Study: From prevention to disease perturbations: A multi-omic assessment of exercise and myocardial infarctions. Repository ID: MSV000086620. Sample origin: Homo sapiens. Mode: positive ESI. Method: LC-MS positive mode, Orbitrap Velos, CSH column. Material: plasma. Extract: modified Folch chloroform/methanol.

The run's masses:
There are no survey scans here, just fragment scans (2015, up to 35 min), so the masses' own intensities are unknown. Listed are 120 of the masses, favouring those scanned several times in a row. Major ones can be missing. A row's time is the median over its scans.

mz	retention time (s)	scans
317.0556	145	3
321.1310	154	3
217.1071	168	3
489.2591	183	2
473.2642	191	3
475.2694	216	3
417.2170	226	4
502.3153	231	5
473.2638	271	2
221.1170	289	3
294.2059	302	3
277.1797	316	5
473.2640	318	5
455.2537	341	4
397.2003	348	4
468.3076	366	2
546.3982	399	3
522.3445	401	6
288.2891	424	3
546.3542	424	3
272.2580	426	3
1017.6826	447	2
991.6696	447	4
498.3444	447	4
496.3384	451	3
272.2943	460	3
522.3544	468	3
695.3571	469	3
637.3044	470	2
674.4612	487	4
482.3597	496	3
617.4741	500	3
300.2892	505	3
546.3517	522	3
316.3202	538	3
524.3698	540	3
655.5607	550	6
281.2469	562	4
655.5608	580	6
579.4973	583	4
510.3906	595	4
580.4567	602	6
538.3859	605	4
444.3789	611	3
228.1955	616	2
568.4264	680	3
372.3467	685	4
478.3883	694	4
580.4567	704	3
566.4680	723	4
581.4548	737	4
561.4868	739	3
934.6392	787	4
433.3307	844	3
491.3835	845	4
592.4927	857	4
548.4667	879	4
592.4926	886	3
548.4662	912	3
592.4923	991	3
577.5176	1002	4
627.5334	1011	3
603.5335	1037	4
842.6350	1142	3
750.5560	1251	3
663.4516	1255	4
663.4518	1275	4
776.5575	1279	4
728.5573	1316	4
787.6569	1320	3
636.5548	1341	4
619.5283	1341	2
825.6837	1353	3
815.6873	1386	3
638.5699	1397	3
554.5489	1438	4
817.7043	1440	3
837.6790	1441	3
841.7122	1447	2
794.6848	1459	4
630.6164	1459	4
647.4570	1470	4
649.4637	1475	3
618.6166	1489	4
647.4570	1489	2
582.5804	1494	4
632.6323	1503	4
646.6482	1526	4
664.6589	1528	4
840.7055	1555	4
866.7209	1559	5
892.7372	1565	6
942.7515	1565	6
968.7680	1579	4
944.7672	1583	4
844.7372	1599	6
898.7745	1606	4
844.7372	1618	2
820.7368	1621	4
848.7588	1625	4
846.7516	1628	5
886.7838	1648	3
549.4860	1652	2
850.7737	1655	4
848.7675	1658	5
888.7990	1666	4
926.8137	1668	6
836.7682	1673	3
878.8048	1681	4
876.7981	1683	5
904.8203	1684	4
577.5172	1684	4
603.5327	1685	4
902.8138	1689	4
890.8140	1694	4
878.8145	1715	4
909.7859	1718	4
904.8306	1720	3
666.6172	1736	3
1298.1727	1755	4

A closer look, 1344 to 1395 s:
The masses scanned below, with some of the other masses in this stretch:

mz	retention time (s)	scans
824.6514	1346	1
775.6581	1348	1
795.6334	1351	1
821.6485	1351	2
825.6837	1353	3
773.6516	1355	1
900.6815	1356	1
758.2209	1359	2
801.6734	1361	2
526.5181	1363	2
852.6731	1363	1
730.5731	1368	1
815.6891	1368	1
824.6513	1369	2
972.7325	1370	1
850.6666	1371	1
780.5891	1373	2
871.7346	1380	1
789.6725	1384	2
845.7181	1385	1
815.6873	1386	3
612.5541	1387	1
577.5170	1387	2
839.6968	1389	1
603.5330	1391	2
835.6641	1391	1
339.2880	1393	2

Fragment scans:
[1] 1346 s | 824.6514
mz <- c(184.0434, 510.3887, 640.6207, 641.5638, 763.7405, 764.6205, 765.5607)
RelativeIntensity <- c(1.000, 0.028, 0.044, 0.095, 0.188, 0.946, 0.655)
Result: Ion formula probably C48H91NO7P+.

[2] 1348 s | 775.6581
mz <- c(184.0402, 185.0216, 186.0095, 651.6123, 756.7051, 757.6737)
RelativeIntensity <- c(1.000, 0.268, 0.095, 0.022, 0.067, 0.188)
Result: Likely the lipid SM 39:1;O2 (C44H89N2O6P, [M+H]+). The selected precursor is its M+2 isotope peak.

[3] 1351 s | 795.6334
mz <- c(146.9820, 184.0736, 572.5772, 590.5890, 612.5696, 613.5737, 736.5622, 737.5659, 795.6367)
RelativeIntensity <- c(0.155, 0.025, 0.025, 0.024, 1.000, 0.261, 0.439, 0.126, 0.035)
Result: Ion C44H89N2NaO6P+, likely [M+Na]+ of C44H89N2O6P; structure open. Class: Sphingolipids.
Assigned peaks: m/z 146.9820 C2H5NaO4P+; m/z 736.5622 C41H80NNaO6P+ (loss of C3H9N); m/z 795.6367 C44H89N2NaO6P+ precursor

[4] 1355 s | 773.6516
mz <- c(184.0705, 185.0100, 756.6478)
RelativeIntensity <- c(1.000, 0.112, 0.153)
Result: Elutes with scan 3, and together they fit one molecule, C44H89N2O6P, as [M+Na]+ there and [M+H]+ here. The ion is then C44H90N2O6P+.

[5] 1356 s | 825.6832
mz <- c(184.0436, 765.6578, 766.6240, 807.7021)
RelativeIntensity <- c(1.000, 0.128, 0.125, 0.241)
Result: Likely the lipid SM 43:3;O2 (C48H93N2O6P, [M+H]+). This scan alone may not settle the call.
Assigned peaks: m/z 766.6240 C46H87O6P+•

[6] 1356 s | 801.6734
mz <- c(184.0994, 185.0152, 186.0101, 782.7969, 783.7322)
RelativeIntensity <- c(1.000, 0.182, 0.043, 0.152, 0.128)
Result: Likely the lipid SM 41:2;O2 (C46H91N2O6P, [M+H]+). The selected precursor is its M+2 isotope peak.

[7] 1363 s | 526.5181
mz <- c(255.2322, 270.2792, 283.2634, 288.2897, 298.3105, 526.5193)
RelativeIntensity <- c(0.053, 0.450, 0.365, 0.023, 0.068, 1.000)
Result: Composition C33H68NO3+; not identified further.
Assigned peaks: m/z 255.2322 C16H31O2+; m/z 270.2792 C17H36NO+; m/z 283.2634 C18H35O2+; m/z 288.2897 C17H38NO2+; m/z 298.3105 C19H40NO+; m/z 526.5193 C33H68NO3+ precursor

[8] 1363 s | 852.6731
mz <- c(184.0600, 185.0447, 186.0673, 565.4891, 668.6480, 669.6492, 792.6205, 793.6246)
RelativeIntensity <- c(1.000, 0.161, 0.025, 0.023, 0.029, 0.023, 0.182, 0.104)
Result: Likely the lipid PC O-42:5 (C50H92NO7P, [M+H]+). The selected precursor is its M+2 isotope peak.

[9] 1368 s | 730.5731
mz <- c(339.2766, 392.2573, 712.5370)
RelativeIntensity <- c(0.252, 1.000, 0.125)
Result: Composition C41H81NO7P+; not identified further. This scan alone may not settle the call.

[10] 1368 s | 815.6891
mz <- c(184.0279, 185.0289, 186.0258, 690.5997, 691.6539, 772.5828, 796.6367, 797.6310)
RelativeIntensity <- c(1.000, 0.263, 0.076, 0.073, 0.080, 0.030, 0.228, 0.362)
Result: A weak lead: SM 42:2;O2, C47H93N2O6P, [M+H]+. The selected precursor is its M+2 isotope peak.

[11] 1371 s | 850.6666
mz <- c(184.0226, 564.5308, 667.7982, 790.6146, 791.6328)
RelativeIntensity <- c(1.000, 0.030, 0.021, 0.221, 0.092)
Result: Ion formula probably C50H93NO7P+. This scan alone may not settle the call.

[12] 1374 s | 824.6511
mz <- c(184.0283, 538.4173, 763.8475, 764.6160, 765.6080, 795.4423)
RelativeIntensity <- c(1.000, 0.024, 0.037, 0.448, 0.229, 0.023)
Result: A weak lead: PC 40:2, C48H92NO8P, [M+H-H2O]+.
Assigned peaks: m/z 184.0283 C8H9O3P+•

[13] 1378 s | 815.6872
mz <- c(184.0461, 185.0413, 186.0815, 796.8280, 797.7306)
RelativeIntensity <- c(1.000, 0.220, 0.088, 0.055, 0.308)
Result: Ion formula probably C47H94N2O6P+. The selected precursor is its M+2 isotope peak.

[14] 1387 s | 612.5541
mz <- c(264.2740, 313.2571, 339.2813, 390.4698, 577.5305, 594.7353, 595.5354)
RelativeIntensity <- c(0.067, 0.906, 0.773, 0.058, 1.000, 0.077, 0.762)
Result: Ion formula probably C37H74NO5+.

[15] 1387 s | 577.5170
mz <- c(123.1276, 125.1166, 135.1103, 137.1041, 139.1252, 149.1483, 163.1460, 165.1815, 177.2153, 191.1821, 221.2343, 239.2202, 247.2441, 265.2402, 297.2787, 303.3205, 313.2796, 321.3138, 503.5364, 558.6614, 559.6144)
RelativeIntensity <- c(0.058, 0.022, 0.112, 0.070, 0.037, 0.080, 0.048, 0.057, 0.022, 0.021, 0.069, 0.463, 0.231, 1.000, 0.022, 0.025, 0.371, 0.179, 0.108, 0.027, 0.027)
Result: Ion formula probably C37H69O4+. This scan alone may not settle the call. Much of the strong signal is not assigned to this ion.

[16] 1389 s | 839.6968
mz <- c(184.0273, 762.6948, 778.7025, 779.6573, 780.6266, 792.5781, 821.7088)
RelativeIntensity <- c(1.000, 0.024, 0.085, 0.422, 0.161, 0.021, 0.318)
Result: Ion formula probably C49H96N2O6P+. This scan alone may not settle the call.

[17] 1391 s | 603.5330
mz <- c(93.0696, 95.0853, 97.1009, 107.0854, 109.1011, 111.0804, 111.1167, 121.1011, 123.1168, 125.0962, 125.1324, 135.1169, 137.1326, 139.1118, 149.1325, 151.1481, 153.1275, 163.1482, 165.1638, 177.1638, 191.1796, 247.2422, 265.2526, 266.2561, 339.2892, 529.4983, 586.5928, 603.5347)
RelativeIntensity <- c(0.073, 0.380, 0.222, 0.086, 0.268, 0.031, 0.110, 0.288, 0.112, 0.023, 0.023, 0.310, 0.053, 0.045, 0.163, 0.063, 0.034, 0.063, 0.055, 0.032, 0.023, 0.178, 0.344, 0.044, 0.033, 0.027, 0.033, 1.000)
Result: Ion C39H71O4+, likely [M+H-H2O]+ of C39H72O5; structure open. Class: Glycerolipids.
Assigned peaks: m/z 93.0696 C7H9+; m/z 95.0853 C7H11+; m/z 97.1009 C7H13+; m/z 107.0854 C8H11+; m/z 109.1011 C8H13+; m/z 111.0804 C7H11O+; m/z 111.1167 C8H15+; m/z 121.1011 C9H13+; m/z 123.1168 C9H15+; m/z 125.0962 C8H13O+; m/z 125.1324 C9H17+; m/z 135.1169 C10H15+; m/z 137.1326 C10H17+; m/z 139.1118 C9H15O+; m/z 149.1325 C11H17+; m/z 151.1481 C11H19+; m/z 153.1275 C10H17O+; m/z 163.1482 C12H19+; m/z 165.1638 C12H21+; m/z 177.1638 C13H21+; m/z 191.1796 C14H23+; m/z 247.2422 C18H31+; m/z 265.2526 C18H33O+; m/z 339.2892 C21H39O3+; m/z 529.4983 C36H65O2+ (loss of C3H6O2); m/z 603.5347 C39H71O4+ precursor

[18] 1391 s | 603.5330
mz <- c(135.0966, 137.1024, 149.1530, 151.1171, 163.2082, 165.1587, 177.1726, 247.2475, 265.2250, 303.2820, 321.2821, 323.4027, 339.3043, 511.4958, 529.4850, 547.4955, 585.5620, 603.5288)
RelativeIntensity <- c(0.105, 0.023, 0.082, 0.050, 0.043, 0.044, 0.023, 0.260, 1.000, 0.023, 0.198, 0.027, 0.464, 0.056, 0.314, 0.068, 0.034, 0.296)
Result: Ion formula probably C39H71O4+. This scan alone may not settle the call. Much of the strong signal is not assigned to this ion.

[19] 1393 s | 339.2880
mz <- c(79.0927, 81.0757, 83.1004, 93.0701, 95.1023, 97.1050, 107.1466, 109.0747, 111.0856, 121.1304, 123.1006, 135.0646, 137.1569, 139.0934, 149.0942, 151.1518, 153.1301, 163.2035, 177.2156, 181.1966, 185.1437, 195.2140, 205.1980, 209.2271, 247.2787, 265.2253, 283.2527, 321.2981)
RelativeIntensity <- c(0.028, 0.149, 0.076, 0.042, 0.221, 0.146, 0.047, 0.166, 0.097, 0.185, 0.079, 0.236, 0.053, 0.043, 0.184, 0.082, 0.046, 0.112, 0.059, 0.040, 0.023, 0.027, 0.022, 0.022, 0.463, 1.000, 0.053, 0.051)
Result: Ion formula probably C21H39O3+. This scan alone may not settle the call. Much of the strong signal is not assigned to this ion.

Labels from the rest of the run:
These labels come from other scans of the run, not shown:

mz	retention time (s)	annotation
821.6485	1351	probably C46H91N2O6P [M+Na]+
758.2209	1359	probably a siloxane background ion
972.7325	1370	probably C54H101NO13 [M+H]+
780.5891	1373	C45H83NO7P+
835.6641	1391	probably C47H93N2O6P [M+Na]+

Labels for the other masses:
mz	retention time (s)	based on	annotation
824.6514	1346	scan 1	tentatively C48H91NO7P+
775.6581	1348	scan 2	perhaps an isotope peak of C44H90N2O6P+
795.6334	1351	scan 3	probably C44H89N2O6P [M+Na]+
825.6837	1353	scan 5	likely SM 43:3;O2, C48H93N2O6P [M+H]+
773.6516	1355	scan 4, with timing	probably [M+H]+ of the molecule that gives 795.6334 (C44H89N2O6P)
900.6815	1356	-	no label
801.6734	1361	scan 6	perhaps an isotope peak of C46H92N2O6P+
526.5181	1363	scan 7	C33H68NO3+
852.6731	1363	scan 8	perhaps an isotope peak of C50H93NO7P+
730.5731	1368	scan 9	probably C41H81NO7P+
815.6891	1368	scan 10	perhaps an isotope peak of C47H94N2O6P+
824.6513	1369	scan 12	tentatively PC 40:2, C48H92NO8P [M+H-H2O]+
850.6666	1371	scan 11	tentatively C50H93NO7P+
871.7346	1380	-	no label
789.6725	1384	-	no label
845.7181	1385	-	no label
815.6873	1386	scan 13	perhaps an isotope peak of C47H94N2O6P+
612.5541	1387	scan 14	tentatively C37H74NO5+
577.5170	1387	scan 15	tentatively C37H69O4+ (the spectrum may be mixed)
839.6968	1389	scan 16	tentatively C49H96N2O6P+
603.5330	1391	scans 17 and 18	probably C39H72O5 [M+H-H2O]+
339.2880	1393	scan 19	tentatively C21H39O3+ (the spectrum may be mixed)

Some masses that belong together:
- At 1351 s, 2 masses probably come from one molecule, C44H89N2O6P: 795.6334 [M+Na]+ and 773.6516 [M+H]+.